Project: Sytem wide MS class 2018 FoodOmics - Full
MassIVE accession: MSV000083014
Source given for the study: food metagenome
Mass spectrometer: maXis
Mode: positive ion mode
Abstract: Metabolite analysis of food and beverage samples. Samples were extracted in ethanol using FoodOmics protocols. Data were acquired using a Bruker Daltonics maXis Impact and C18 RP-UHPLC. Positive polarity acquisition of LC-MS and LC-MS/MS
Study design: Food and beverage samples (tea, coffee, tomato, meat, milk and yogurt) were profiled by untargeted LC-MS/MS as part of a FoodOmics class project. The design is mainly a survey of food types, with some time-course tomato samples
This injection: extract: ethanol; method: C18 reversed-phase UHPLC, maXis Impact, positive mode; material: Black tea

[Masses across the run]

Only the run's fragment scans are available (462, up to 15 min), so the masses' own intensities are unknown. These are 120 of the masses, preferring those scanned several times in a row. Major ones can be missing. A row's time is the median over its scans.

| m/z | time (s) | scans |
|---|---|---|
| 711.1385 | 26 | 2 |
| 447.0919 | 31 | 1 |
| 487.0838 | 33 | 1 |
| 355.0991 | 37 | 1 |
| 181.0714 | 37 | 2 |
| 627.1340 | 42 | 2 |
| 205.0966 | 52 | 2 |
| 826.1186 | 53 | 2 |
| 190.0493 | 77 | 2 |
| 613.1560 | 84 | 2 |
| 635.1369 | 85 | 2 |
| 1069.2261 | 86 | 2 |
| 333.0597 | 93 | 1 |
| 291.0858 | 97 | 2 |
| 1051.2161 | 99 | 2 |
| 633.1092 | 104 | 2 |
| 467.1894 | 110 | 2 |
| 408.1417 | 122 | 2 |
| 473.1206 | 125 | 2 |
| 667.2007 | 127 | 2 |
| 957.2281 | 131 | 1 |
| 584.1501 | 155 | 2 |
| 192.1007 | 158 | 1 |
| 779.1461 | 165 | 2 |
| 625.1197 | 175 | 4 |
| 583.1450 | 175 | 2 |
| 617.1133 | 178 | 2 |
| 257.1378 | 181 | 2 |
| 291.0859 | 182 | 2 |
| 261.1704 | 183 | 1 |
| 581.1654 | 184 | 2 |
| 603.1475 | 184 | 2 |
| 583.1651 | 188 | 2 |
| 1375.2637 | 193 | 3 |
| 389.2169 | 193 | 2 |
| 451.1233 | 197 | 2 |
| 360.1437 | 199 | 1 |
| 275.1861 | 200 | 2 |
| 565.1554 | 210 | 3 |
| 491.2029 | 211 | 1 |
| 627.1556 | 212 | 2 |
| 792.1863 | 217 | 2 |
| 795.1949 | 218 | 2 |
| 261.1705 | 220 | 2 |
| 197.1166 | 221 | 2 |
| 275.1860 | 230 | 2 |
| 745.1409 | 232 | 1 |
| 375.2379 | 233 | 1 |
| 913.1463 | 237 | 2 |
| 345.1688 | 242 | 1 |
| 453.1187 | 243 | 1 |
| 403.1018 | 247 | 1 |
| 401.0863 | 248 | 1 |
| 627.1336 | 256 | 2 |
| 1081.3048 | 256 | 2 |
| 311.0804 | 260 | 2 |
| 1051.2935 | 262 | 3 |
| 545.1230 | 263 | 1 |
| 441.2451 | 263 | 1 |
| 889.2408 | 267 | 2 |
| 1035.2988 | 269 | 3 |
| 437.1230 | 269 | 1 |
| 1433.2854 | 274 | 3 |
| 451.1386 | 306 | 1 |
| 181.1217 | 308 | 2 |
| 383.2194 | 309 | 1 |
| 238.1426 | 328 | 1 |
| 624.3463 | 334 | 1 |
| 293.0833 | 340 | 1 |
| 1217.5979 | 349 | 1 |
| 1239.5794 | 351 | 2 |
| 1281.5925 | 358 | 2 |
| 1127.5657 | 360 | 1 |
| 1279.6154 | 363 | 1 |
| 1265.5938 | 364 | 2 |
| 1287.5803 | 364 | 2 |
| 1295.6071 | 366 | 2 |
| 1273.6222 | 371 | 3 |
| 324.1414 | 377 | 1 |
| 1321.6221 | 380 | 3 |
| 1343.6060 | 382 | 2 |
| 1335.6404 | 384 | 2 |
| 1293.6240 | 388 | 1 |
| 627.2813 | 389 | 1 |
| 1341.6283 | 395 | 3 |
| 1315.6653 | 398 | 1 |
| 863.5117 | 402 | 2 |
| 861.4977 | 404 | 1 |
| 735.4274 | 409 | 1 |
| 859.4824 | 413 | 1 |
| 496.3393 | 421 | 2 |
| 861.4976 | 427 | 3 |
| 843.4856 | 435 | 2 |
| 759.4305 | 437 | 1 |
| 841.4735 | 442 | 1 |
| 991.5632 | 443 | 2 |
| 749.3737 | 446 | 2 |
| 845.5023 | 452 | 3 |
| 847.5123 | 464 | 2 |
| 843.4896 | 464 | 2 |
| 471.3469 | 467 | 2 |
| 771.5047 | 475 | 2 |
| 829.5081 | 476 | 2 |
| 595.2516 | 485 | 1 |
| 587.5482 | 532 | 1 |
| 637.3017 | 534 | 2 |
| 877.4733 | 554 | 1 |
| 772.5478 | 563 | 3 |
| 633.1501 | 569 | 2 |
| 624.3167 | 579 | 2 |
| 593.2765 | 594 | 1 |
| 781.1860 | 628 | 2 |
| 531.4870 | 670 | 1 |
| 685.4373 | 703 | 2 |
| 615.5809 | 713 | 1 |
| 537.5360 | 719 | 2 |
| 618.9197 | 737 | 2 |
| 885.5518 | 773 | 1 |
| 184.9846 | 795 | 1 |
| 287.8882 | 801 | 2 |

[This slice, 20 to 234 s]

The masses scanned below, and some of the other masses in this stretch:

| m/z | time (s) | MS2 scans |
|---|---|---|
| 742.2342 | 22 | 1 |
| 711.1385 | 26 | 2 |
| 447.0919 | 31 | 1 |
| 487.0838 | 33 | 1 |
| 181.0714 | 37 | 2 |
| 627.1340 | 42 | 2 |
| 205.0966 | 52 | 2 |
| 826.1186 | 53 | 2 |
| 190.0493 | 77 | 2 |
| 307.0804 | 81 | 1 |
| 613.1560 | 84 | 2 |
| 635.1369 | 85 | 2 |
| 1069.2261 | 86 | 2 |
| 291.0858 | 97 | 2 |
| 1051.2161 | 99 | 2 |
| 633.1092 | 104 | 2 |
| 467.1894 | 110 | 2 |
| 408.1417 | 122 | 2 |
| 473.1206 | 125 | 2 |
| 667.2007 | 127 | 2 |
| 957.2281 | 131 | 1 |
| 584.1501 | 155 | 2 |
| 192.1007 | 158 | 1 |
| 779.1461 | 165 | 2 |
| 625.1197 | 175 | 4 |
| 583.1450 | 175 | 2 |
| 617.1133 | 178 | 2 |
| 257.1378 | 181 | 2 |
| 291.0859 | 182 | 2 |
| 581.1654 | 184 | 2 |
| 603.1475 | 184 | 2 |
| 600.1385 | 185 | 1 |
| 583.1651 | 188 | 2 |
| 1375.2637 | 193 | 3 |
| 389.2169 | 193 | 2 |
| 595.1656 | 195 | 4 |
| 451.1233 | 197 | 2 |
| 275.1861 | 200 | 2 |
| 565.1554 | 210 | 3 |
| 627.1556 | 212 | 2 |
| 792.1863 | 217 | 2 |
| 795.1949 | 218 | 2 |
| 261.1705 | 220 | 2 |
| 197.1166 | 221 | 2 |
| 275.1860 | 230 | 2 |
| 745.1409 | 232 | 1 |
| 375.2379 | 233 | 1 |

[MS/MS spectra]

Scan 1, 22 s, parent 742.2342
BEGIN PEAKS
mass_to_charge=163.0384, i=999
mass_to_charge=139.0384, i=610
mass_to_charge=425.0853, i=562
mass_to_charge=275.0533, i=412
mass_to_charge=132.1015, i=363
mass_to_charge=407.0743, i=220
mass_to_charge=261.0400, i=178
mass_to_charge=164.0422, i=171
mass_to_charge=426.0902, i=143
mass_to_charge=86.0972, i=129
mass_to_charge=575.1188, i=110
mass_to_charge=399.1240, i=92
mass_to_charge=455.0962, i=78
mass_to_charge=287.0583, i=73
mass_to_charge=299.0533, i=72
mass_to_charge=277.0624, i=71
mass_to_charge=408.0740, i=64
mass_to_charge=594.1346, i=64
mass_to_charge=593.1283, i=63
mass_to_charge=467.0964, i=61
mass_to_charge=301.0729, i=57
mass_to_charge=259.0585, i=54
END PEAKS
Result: Tentative composition C36H40NO16+. (p = 0.54).
Peak formulas, by exact mass:
132.1015 C6H14NO2+
139.0384 C7H7O3+
163.0384 C9H7O3+
259.0585 C14H11O5+
275.0533 C14H11O6+
287.0583 C8H15O11+
299.0533 C16H11O6+
407.0743 C22H15O8+
408.0740 C14H18NO13+
425.0853 C22H17O9+
455.0962 C23H19O10+
467.0964 C24H19O10+
593.1283 C30H25O13+

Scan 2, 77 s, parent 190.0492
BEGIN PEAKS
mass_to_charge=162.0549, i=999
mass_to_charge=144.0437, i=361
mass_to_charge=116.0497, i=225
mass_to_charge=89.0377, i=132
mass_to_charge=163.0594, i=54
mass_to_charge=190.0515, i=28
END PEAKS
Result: Likely Kynurenic acid, O=C(O)c1cc(=O)c2ccccc2[nH]1 (C10H7NO3, [M+H]+). (p = 0.79). Likely class: Quinolines and derivatives.
Ranked candidates for C10H7NO3 [M+H]+:
Kynurenic acid, O=C(O)c1cc(=O)c2ccccc2[nH]1 0.79
8-hydroxy-2-quinolinecarboxylic acid, O=C(O)c1ccc2cccc(O)c2n1 0.05
other 0.16
Peak formulas, by exact mass:
89.0377 C7H5+
116.0497 C8H6N+ loss of C2H2O3
144.0437 C9H6NO+ loss of CH2O2
162.0549 C9H8NO2+ loss of CO

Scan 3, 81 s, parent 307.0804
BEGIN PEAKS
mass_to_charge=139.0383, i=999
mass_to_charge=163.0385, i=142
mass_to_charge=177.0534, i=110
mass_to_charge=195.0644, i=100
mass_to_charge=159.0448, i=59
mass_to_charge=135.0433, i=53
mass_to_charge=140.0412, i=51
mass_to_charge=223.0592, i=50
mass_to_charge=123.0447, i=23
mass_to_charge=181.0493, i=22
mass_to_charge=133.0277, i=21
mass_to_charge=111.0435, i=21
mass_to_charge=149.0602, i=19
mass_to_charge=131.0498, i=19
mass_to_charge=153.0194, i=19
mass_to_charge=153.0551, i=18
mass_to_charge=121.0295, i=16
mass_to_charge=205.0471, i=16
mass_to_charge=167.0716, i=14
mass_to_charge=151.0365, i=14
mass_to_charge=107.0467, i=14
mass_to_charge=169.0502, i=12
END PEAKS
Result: [M+H]+ of Epigallocatechin (C15H14O7); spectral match. Oc1cc(O)c2c(c1)OC(c1cc(O)c(O)c(O)c1)C(O)C2.
Peak formulas, by exact mass:
111.0435 C6H7O2+
133.0277 C8H5O2+
135.0433 C8H7O2+
139.0383 C7H7O3+
163.0385 C9H7O3+
177.0534 C10H9O3+
181.0493 C9H9O4+
195.0644 C10H11O4+
223.0592 C11H11O5+ loss of C4H4O2

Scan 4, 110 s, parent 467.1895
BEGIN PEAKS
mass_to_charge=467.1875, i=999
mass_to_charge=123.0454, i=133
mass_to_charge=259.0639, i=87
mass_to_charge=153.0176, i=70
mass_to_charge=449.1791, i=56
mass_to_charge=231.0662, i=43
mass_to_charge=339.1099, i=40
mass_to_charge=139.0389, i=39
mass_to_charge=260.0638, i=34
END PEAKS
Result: Likely formula C21H32O10 ([M+Na]+, ion C21H32NaO10+). A better scan would help confirm this. (p = 0.72).
Peak formulas, by exact mass:
139.0389 C7H7O3+
153.0176 C7H5O4+
259.0639 C7H15O10+
260.0638 C12H13NaO5+•
449.1791 C21H30NaO9+ loss of H2O
467.1875 C21H32NaO10+ (precursor)

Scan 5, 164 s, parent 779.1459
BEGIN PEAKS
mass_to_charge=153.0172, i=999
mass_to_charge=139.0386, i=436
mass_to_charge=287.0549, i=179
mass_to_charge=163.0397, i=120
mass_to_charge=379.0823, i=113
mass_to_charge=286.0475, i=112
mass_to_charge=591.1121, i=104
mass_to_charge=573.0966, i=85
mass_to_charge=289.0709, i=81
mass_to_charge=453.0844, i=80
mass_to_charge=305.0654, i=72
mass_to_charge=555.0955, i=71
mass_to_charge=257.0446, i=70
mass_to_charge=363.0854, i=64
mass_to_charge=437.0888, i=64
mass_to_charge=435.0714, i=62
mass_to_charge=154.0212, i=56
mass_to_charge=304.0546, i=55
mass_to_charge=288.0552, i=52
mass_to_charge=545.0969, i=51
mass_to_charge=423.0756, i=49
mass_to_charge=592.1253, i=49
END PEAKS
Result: Likely formula C37H30O19 ([M+H]+, ion C37H31O19+). (p = 0.83).
Ranked candidates for C37H30O19 [M+H]+:
O=C(OC1Cc2c(O)cc(O)cc2OC1C1=CC(=O)C2(O)Oc3c(O)c(O)cc(C4Oc5cc(O)cc(O)c5CC4O)c3C1C2(O)O)c1cc(O)c(O)c(O)c1 0.06
O=C(OC1Cc2c(O)cc(O)cc2OC1c1cc(O)c(O)c2c1C1C(C3Oc4cc(O)cc(O)c4CC3O)=CC(=O)C(O)(O2)C1(O)O)c1cc(O)c(O)c(O)c1 0.05
other 0.89
Peak formulas, by exact mass:
139.0386 C7H7O3+
153.0172 C7H5O4+
257.0446 C14H9O5+
286.0475 C15H10O6+•
287.0549 C15H11O6+
289.0709 C15H13O6+
305.0654 C15H13O7+
363.0854 C21H15O6+
423.0756 C15H19O14+
435.0714 C23H15O9+
555.0955 C23H23O16+
591.1121 C30H23O13+

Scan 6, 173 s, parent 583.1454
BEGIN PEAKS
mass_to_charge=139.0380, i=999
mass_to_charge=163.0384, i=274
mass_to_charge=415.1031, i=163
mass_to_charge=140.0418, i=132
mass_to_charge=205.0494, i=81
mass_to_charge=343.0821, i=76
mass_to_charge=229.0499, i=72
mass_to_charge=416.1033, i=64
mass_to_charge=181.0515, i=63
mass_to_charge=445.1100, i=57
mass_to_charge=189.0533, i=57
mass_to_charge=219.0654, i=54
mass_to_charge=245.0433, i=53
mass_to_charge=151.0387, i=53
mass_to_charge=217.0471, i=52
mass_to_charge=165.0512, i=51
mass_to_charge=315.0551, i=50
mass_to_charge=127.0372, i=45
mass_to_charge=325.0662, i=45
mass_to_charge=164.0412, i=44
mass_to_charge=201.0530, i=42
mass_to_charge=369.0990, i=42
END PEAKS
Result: Likely formula C29H26O13 ([M+H]+, ion C29H27O13+). (p = 0.71).
Peak formulas, by exact mass:
139.0380 C7H7O3+
151.0387 C8H7O3+
163.0384 C9H7O3+
189.0533 C11H9O3+
201.0530 C12H9O3+
205.0494 C11H9O4+
219.0654 C12H11O4+
229.0499 C13H9O4+
245.0433 C13H9O5+
315.0551 C9H15O12+
415.1031 C21H19O9+
445.1100 C22H21O10+

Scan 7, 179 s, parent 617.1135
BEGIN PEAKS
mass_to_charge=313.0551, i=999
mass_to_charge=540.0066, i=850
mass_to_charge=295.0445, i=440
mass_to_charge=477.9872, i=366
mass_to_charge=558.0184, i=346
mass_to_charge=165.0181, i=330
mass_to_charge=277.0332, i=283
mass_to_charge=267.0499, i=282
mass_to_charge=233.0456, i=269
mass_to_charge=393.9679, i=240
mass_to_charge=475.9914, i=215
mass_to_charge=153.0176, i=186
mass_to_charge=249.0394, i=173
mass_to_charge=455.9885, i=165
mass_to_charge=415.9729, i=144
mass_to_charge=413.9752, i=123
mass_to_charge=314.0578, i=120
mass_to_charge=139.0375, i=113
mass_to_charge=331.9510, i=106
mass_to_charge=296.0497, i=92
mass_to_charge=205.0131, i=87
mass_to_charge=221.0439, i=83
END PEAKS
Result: Likely formula C28H24O16 ([M+H]+, ion C28H25O16+).

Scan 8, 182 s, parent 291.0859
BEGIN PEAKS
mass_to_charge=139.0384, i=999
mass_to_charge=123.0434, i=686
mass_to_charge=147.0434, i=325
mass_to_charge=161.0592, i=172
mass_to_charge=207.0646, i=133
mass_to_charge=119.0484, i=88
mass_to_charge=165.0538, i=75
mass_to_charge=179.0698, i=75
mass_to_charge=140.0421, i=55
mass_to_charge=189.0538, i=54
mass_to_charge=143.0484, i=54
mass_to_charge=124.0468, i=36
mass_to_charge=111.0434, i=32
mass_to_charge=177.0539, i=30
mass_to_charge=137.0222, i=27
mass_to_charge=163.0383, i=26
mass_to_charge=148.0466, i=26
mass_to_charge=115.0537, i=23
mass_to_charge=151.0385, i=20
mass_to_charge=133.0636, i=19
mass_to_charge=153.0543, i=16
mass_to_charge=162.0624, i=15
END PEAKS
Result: C15H14O6, seen as [M+H]+. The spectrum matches epicatechin, Oc1cc(O)c2c(c1)OC(c1ccc(O)c(O)c1)C(O)C2 (MSI level 2). Ambiguous: 3`,4,4`,5,7-Pentahydroxyflavan (Oc1cc(O)c2c(c1)OC(c1ccc(O)c(O)c1)CC2O) fits too.
Peak formulas, by exact mass:
111.0434 C6H7O2+
115.0537 C9H7+
119.0484 C8H7O+
123.0434 C7H7O2+
133.0636 C9H9O+
137.0222 C7H5O3+
139.0384 C7H7O3+
143.0484 C10H7O+
147.0434 C9H7O2+
151.0385 C8H7O3+
153.0543 C8H9O3+
161.0592 C10H9O2+
163.0383 C9H7O3+
165.0538 C9H9O3+
177.0539 C10H9O3+
179.0698 C10H11O3+
189.0538 C11H9O3+
207.0646 C11H11O4+ loss of C4H4O2

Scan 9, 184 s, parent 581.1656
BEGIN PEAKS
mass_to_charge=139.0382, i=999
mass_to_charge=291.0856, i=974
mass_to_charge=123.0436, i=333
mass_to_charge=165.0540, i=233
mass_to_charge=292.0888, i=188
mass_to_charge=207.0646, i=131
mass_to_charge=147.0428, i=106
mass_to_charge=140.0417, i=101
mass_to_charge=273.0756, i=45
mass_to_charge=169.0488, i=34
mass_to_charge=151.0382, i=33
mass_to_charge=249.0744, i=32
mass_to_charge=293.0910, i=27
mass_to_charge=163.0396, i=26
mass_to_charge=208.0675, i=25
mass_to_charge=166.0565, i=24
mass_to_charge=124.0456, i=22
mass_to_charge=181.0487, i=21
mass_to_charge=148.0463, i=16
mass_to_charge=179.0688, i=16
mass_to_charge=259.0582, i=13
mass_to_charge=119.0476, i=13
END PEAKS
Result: Appears at about the same time as scan 8, and together they fit one molecule, C15H14O6, as [M+H]+ there and [2M+H]+ here. The ion is then C30H29O12+.
Peak formulas, by exact mass:
123.0436 C7H7O2+
139.0382 C7H7O3+
147.0428 C9H7O2+
165.0540 C9H9O3+
207.0646 C11H11O4+
273.0756 C15H13O5+
291.0856 C15H15O6+

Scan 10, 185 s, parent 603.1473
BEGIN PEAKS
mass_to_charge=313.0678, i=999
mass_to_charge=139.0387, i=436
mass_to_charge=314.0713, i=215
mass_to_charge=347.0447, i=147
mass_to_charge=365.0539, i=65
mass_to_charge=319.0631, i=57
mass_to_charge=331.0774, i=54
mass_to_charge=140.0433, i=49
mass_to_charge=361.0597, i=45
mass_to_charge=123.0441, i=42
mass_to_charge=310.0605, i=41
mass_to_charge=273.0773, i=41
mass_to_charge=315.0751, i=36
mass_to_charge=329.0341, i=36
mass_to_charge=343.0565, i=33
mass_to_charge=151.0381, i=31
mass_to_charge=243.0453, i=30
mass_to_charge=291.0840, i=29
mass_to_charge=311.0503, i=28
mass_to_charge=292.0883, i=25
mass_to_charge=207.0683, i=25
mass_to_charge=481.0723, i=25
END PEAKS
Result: Comes out with scan 8, and the two masses fit one molecule, C15H14O6, as [M+H]+ there and [2M+Na]+ here. That would make the ion C30H28NaO12+.
Peak formulas, by exact mass:
123.0441 C7H7O2+
139.0387 C7H7O3+
331.0774 C15H16NaO7+

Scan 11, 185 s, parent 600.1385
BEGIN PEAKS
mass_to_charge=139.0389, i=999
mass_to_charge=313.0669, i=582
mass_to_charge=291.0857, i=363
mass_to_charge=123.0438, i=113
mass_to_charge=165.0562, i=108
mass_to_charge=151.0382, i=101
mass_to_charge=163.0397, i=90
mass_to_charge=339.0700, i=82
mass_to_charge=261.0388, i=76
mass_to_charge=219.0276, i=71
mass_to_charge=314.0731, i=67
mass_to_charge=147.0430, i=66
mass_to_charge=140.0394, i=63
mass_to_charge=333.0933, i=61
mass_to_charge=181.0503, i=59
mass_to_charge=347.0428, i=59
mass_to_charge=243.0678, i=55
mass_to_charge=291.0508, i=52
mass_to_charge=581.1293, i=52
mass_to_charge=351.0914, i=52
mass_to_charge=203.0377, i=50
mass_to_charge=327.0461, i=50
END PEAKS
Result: By mass alone: 139.0389 C7H7O3+, 123.0438 C7H7O2+. Formula: undetermined. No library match.

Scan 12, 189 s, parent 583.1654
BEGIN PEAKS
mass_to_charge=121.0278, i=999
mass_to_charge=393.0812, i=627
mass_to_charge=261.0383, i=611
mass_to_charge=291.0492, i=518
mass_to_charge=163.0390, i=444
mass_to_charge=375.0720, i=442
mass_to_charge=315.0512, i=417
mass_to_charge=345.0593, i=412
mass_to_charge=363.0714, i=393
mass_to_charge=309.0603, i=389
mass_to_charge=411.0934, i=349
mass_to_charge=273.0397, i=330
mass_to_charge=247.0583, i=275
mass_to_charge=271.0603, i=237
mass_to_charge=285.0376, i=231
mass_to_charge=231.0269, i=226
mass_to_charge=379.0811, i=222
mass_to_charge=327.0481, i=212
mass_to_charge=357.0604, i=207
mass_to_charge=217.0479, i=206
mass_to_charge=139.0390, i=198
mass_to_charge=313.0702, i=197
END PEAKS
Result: Likely formula C26H30O15 ([M+H]+, ion C26H31O15+). (p = 0.97).
Ranked candidates for C26H30O15 [M+H]+:
O=C(CC(=O)c1c(O)c(C2OCC(O)C(O)C2O)c(O)c(C2OC(CO)C(O)C(O)C2O)c1O)c1ccc(O)cc1 0.12
other 0.88
Peak formulas, by exact mass:
121.0278 C7H5O2+
139.0390 C7H7O3+
163.0390 C9H7O3+
217.0479 C12H9O4+
231.0269 C12H7O5+
247.0583 C13H11O5+
261.0383 C13H9O6+
271.0603 C15H11O5+
273.0397 C14H9O6+
285.0376 C15H9O6+
291.0492 C14H11O7+
309.0603 C14H13O8+
313.0702 C17H13O6+
327.0481 C17H11O7+
345.0593 C17H13O8+
357.0604 C18H13O8+
363.0714 C17H15O9+
393.0812 C18H17O10+

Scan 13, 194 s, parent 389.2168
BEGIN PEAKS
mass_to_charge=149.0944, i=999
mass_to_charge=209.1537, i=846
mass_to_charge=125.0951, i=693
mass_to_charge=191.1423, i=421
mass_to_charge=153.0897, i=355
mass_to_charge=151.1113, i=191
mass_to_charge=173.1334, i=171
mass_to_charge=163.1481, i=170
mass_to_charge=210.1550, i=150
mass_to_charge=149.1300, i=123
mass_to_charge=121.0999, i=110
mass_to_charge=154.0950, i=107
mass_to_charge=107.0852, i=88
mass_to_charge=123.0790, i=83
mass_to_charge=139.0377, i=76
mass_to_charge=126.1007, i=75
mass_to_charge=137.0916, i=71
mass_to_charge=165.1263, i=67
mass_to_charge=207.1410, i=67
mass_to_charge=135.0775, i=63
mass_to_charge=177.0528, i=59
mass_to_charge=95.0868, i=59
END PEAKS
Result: Likely formula C19H32O8 ([M+H]+, ion C19H33O8+). (p = 0.99).
Peak formulas, by exact mass:
107.0852 C8H11+
121.0999 C9H13+
123.0790 C8H11O+
125.0951 C8H13O+
139.0377 C7H7O3+
151.1113 C10H15O+
153.0897 C9H13O2+
163.1481 C12H19+
165.1263 C11H17O+
191.1423 C13H19O+
209.1537 C13H21O2+

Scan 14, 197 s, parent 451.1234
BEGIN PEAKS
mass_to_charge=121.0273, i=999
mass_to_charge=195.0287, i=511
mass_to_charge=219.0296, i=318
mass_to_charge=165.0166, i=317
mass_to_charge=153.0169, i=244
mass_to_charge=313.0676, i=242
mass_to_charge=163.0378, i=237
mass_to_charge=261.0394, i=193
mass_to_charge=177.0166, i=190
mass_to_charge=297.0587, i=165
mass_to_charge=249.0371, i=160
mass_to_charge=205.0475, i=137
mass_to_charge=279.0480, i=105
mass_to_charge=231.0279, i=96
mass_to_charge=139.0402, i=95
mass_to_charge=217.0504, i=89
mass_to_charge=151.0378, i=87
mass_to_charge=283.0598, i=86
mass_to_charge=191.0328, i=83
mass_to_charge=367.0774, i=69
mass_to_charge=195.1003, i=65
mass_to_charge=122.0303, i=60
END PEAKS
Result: [M+H]+ of C21H22O11; best candidate, uncertain: 6C-glucosyl-2-hydroxynaringenin, O=C(CC(=O)c1c(O)cc(O)c(C2OC(CO)C(O)C(O)C2O)c1O)c1ccc(O)cc1. (p = 0.56).
Ranked candidates for C21H22O11 [M+H]+:
6C-glucosyl-2-hydroxynaringenin, O=C(CC(=O)c1c(O)cc(O)c(C2OC(CO)C(O)C(O)C2O)c1O)c1ccc(O)cc1 0.56
O=C1CC(O)(c2ccc(O)cc2)Oc2c1c(O)cc(O)c2C1OC(CO)C(O)C(O)C1O 0.05
other 0.39
Peak formulas, by exact mass:
121.0273 C7H5O2+
151.0378 C8H7O3+
153.0169 C7H5O4+
163.0378 C9H7O3+
165.0166 C8H5O4+
177.0166 C9H5O4+
191.0328 C10H7O4+
195.0287 C9H7O5+
195.1003 C11H15O3+
205.0475 C11H9O4+
231.0279 C12H7O5+
249.0371 C12H9O6+
261.0394 C13H9O6+
279.0480 C13H11O7+
283.0598 C16H11O5+
297.0587 C13H13O8+
313.0676 C17H13O6+

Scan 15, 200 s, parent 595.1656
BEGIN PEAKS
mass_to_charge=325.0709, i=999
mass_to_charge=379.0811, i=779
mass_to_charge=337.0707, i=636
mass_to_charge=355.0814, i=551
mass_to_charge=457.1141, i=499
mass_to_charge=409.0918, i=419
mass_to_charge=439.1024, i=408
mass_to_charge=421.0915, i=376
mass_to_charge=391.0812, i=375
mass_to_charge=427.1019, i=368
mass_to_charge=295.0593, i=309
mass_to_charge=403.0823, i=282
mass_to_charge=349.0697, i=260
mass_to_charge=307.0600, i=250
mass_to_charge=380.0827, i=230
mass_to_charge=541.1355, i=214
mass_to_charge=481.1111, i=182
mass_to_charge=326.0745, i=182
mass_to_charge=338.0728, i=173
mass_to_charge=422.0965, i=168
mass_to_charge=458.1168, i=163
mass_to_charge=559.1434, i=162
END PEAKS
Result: Neutral formula C27H30O15 ([M+H]+); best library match Vicenin 2, SMILES O=c1cc(-c2ccc(O)cc2)oc2c(C3OC(CO)C(O)C(O)C3O)c(O)c(C3OC(CO)C(O)C(O)C3O)c(O)c12. The isomer 5,7-dihydroxy-3-(4-hydroxyphenyl)-6,8-bis[3,4,5-trihydroxy-6-(hydroxymethyl)oxan-2-yl]chromen-4-one (O=c1c(-c2ccc(O)cc2)coc2c(C3OC(CO)C(O)C(O)C3O)c(O)c(C3OC(CO)C(O)C(O)C3O)c(O)c12) fits about as well.
Peak formulas, by exact mass:
295.0593 C17H11O5+
307.0600 C18H11O5+
325.0709 C18H13O6+
337.0707 C19H13O6+
355.0814 C19H15O7+
427.1019 C22H19O9+
481.1111 C25H21O10+

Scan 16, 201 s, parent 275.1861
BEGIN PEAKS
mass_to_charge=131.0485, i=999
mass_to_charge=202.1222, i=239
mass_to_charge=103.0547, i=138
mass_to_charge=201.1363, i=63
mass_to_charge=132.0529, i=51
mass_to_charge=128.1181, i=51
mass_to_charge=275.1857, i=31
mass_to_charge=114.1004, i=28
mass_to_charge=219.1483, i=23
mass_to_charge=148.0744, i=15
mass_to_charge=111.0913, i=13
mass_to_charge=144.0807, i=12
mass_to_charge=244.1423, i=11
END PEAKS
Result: Likely formula C15H22N4O ([M+H]+, ion C15H23N4O+). (p = 0.97).
Ranked candidates for C15H22N4O [M+H]+:
CNC(=N)NCCCCNC(=O)C=Cc1ccccc1 (in silico) 0.18
other 0.82
Peak formulas, by exact mass:
103.0547 C8H7+
128.1181 C6H14N3+
131.0485 C9H7O+
202.1222 C13H16NO+ loss of C2H7N3
275.1857 C15H23N4O+ (precursor)

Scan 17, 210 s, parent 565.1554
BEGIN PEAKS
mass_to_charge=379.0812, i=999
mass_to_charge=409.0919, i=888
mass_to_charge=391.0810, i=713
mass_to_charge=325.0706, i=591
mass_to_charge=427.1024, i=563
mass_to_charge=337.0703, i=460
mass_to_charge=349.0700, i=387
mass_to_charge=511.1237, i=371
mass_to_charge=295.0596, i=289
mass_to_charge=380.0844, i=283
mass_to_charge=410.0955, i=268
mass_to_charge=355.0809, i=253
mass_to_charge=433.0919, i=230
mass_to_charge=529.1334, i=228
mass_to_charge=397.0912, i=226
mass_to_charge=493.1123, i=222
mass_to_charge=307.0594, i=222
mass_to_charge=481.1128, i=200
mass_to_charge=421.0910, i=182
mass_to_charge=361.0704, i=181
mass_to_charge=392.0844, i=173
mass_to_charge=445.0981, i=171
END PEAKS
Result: Composition C26H29O14+; not identified further. (p = 1.00).
Peak formulas, by exact mass:
295.0596 C17H11O5+
307.0594 C18H11O5+
325.0706 C18H13O6+
337.0703 C19H13O6+
355.0809 C19H15O7+
397.0912 C21H17O8+
421.0910 C23H17O8+
427.1024 C22H19O9+
433.0919 C24H17O8+
445.0981 C18H21O13+
481.1128 C25H21O10+
493.1123 C26H21O10+
511.1237 C26H23O11+ loss of 3 H2O
529.1334 C26H25O12+ loss of 2 H2O

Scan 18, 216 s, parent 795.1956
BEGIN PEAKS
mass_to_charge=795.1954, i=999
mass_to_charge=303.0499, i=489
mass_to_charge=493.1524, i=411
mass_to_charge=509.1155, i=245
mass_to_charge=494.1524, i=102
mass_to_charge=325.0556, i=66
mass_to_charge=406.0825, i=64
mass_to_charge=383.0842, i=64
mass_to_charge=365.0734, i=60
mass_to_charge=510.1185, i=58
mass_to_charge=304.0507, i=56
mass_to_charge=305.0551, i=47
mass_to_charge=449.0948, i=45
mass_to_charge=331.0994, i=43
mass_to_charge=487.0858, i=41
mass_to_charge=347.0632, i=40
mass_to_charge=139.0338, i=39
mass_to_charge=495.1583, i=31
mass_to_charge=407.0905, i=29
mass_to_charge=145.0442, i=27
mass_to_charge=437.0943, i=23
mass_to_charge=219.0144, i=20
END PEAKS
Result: Likely formula C33H40O21 ([M+Na]+, ion C33H40NaO21+). (p = 0.95).
Ranked candidates for C33H40O21 [M+Na]+:
quercetin-3-O-glc-1-3-rham-1-6-glucoside, CC1OC(OCC2OC(Oc3c(-c4ccc(O)c(O)c4)oc4cc(O)cc(O)c4c3=O)C(O)C(O)C2O)C(O)C(OC2OC(CO)C(O)C(O)C2O)C1O 0.11
Quercetin 3-O-glucosylrutinoside, CC1OC(OCC2OC(Oc3c(-c4ccc(O)c(O)c4)oc4cc(O)cc(O)c4c3=O)C(O)C(O)C2O)C(O)C(O)C1OC1OC(CO)C(O)C(O)C1O 0.04
other 0.85
Peak formulas, by exact mass:
303.0499 C15H11O7+
325.0556 C14H13O9+
406.0825 C26H14O5+•
407.0905 C26H15O5+
795.1954 C33H40NaO21+ (precursor)

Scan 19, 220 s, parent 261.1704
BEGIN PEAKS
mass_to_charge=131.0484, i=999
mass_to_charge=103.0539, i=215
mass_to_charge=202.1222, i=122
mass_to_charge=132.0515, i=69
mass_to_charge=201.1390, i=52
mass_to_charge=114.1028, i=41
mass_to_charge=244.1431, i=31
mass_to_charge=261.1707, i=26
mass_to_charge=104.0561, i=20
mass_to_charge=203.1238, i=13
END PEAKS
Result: Likely formula C14H20N4O ([M+H]+, ion C14H21N4O+). (p = 0.98).
Ranked candidates for C14H20N4O [M+H]+:
N-[4-(diaminomethylideneamino)butyl]-3-phenylprop-2-enamide, N=C(N)NCCCCNC(=O)C=Cc1ccccc1 (in silico) 0.23
other 0.77
Peak formulas, by exact mass:
103.0539 C8H7+
114.1028 C5H12N3+
131.0484 C9H7O+
201.1390 C13H17N2+ loss of CH4N2O
202.1222 C13H16NO+ loss of CH5N3
261.1707 C14H21N4O+ (precursor)

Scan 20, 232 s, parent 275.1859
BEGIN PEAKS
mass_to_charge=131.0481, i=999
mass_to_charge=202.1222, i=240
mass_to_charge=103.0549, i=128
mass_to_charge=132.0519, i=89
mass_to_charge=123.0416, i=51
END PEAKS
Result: Likely formula C15H22N4O ([M+H]+, ion C15H23N4O+). (p = 0.93).
Ranked candidates for C15H22N4O [M+H]+:
CNC(=N)NCCCCNC(=O)C=Cc1ccccc1 (in silico) 0.22
other 0.78
Peak formulas, by exact mass:
131.0481 C9H7O+
202.1222 C13H16NO+ loss of C2H7N3

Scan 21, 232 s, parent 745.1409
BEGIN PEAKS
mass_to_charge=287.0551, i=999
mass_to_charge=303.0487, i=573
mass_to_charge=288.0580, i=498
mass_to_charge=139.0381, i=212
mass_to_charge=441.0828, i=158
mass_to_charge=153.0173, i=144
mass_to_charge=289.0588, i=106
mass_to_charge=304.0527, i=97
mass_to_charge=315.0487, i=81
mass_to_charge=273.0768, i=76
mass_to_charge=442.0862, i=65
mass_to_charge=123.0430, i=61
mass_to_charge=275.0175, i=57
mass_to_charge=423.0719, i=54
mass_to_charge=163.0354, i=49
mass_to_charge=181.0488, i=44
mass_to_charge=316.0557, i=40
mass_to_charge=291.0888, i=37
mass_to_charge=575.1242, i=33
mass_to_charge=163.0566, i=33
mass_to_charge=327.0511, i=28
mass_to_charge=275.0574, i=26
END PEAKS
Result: Likely formula C37H28O17 ([M+H]+, ion C37H29O17+). (p = 0.75).
Peak formulas, by exact mass:
123.0430 C7H7O2+
139.0381 C7H7O3+
153.0173 C7H5O4+
181.0488 C9H9O4+
275.0175 C13H7O7+
287.0551 C15H11O6+
303.0487 C15H11O7+
315.0487 C16H11O7+
423.0719 C22H15O9+

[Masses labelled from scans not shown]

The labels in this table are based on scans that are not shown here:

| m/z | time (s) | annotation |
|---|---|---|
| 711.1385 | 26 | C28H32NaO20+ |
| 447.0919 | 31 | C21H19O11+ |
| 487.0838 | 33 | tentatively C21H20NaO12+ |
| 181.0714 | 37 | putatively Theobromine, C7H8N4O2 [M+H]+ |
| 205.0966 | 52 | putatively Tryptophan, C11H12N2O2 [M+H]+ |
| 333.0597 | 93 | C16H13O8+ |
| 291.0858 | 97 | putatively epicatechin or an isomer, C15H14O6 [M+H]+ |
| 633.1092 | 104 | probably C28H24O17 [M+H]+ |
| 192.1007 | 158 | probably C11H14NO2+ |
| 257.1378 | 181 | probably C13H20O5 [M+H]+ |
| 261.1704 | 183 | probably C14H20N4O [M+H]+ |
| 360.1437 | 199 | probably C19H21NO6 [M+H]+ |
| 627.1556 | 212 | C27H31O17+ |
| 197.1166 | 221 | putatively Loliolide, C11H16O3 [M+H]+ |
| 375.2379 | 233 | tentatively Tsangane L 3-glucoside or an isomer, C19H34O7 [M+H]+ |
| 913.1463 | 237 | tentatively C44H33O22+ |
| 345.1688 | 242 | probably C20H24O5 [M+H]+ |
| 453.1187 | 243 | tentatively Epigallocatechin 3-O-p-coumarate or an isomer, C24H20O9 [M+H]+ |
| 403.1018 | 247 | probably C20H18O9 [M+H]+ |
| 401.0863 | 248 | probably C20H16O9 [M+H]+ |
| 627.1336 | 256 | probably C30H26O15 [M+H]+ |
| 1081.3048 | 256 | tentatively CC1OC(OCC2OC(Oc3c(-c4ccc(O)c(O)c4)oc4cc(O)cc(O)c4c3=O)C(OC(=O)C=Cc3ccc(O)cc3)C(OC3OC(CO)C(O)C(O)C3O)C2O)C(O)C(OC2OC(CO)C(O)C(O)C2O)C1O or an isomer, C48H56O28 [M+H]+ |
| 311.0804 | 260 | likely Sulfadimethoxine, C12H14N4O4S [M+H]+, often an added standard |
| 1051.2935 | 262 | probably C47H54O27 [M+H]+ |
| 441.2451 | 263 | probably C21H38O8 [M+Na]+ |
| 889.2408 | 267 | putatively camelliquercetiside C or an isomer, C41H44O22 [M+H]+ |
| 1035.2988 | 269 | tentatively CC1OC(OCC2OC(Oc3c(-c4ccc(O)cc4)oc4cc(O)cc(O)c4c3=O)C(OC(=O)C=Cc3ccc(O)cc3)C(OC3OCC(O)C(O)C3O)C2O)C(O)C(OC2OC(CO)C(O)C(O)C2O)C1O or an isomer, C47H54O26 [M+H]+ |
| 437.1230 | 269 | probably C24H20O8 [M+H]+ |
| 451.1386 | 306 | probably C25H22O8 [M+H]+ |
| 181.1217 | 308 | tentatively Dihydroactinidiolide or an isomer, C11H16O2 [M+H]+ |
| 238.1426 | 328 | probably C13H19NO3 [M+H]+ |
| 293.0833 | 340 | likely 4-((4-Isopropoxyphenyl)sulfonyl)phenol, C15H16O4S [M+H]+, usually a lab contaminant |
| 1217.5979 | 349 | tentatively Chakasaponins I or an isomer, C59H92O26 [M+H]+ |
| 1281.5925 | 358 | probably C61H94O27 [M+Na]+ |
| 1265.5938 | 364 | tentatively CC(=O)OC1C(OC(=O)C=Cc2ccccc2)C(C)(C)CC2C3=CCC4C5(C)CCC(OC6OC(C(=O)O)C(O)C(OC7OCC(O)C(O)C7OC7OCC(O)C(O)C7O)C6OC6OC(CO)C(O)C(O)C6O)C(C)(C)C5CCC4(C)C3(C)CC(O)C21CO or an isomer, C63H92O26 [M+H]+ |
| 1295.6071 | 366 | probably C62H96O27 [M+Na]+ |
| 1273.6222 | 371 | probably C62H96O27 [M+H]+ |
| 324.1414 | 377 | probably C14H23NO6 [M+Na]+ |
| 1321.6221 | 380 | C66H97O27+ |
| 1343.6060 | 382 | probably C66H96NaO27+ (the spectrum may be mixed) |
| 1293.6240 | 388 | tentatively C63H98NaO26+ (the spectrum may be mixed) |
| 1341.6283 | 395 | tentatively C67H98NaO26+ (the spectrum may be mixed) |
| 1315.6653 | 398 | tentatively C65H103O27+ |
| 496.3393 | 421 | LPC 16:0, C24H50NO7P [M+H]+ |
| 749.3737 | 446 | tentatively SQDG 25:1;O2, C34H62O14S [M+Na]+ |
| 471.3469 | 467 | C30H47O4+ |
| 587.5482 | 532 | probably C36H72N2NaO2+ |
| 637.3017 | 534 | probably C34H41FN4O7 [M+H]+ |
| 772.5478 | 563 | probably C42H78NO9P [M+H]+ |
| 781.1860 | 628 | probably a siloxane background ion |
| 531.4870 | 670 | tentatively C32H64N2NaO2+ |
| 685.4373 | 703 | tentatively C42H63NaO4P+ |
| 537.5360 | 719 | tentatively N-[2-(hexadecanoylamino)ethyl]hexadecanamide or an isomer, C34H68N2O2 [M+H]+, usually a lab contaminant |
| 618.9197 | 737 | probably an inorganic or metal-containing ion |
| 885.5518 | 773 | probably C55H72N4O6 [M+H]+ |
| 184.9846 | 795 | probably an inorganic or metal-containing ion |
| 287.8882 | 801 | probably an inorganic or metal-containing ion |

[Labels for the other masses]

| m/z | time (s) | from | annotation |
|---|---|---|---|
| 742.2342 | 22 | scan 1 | tentatively C36H40NO16+ |
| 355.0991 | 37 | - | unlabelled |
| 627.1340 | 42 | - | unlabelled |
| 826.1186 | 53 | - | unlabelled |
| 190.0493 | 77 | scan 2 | likely Kynurenic acid, C10H7NO3 [M+H]+ |
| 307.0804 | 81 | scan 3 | putatively Epigallocatechin, C15H14O7 [M+H]+ |
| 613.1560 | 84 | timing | probably [2M+H]+ of the molecule that gives 307.0804 (putatively Epigallocatechin) |
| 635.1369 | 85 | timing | probably [2M+Na]+ of the molecule that gives 307.0804 (putatively Epigallocatechin) |
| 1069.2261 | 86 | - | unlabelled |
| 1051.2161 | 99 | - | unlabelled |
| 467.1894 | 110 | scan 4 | probably C21H32O10 [M+Na]+ |
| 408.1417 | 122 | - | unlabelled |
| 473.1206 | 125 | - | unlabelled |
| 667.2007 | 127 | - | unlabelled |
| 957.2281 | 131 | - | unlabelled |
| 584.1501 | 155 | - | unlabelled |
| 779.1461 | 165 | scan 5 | probably C37H30O19 [M+H]+ |
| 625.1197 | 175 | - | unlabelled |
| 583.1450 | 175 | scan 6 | probably C29H26O13 [M+H]+ |
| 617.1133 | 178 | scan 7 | probably C28H24O16 [M+H]+ |
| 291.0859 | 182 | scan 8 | putatively epicatechin or an isomer, C15H14O6 [M+H]+ |
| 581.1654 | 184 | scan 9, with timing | probably [2M+H]+ of the molecule that gives 291.0859 (putatively epicatechin or an isomer) |
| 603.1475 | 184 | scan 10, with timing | probably [2M+Na]+ of the molecule that gives 291.0859 (putatively epicatechin or an isomer) |
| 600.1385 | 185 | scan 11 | unlabelled |
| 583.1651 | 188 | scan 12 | probably C26H30O15 [M+H]+ |
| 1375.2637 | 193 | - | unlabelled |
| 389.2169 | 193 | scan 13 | probably C19H32O8 [M+H]+ |
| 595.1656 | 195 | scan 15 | putatively Vicenin 2 or an isomer, C27H30O15 [M+H]+ |
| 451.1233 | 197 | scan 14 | tentatively 6C-glucosyl-2-hydroxynaringenin, C21H22O11 [M+H]+ |
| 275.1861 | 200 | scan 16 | probably C15H22N4O [M+H]+ |
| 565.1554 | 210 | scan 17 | C26H29O14+ |
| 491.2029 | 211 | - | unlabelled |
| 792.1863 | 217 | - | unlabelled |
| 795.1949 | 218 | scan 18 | probably C33H40O21 [M+Na]+ |
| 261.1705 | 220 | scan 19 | probably C14H20N4O [M+H]+ |
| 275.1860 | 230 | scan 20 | probably C15H22N4O [M+H]+ |
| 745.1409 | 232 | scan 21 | probably C37H28O17 [M+H]+ |
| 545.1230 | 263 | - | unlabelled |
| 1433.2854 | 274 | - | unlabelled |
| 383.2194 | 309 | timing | probably [2M+Na]+ of the molecule that gives 181.1217 (tentatively Dihydroactinidiolide or an isomer) |
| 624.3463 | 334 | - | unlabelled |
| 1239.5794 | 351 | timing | probably [M+Na]+ of the molecule that gives 1217.5979 (tentatively Chakasaponins I or an isomer) |
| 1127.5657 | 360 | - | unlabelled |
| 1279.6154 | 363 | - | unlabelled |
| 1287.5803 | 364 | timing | probably [M+Na]+ of the molecule that gives 1265.5938 (C63H92O26) |
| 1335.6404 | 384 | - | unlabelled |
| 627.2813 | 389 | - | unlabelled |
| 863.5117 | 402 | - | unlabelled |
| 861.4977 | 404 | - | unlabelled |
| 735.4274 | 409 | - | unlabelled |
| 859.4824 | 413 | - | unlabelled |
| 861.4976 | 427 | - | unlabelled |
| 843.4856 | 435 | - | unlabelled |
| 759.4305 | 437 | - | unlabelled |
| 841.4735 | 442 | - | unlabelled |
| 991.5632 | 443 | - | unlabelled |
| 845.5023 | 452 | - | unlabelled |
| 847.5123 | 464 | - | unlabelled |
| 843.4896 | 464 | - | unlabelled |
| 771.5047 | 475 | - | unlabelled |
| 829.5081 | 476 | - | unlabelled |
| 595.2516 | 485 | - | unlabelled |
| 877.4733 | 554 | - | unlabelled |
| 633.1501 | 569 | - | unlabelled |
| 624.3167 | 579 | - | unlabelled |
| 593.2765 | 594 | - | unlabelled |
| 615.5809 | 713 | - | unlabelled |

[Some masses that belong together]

- At 81 s, 3 masses probably come from one molecule, putatively Epigallocatechin (C15H14O7): 307.0804 [M+H]+, 613.1560 [2M+H]+ and 635.1369 [2M+Na]+.
- At 182 s, 3 masses probably come from one molecule, putatively epicatechin or an isomer (C15H14O6): 291.0859 [M+H]+, 581.1654 [2M+H]+ and 603.1475 [2M+Na]+.
- At 308 s, 2 masses probably come from one molecule, tentatively Dihydroactinidiolide or an isomer (C11H16O2): 181.1217 [M+H]+ and 383.2194 [2M+Na]+.
- At 349 s, 2 masses probably come from one molecule, tentatively Chakasaponins I or an isomer (C59H92O26): 1217.5979 [M+H]+ and 1239.5794 [M+Na]+.
- At 364 s, 2 masses probably come from one molecule, tentatively CC(=O)OC1C(OC(=O)C=Cc2ccccc2)C(C)(C)CC2C3=CCC4C5(C)CCC(OC6OC(C(=O)O)C(O)C(OC7OCC(O)C(O)C7OC7OCC(O)C(O)C7O)C6OC6OC(CO)C(O)C(O)C6O)C(C)(C)C5CCC4(C)C3(C)CC(O)C21CO or an isomer (C63H92O26): 1265.5938 [M+H]+ and 1287.5803 [M+Na]+.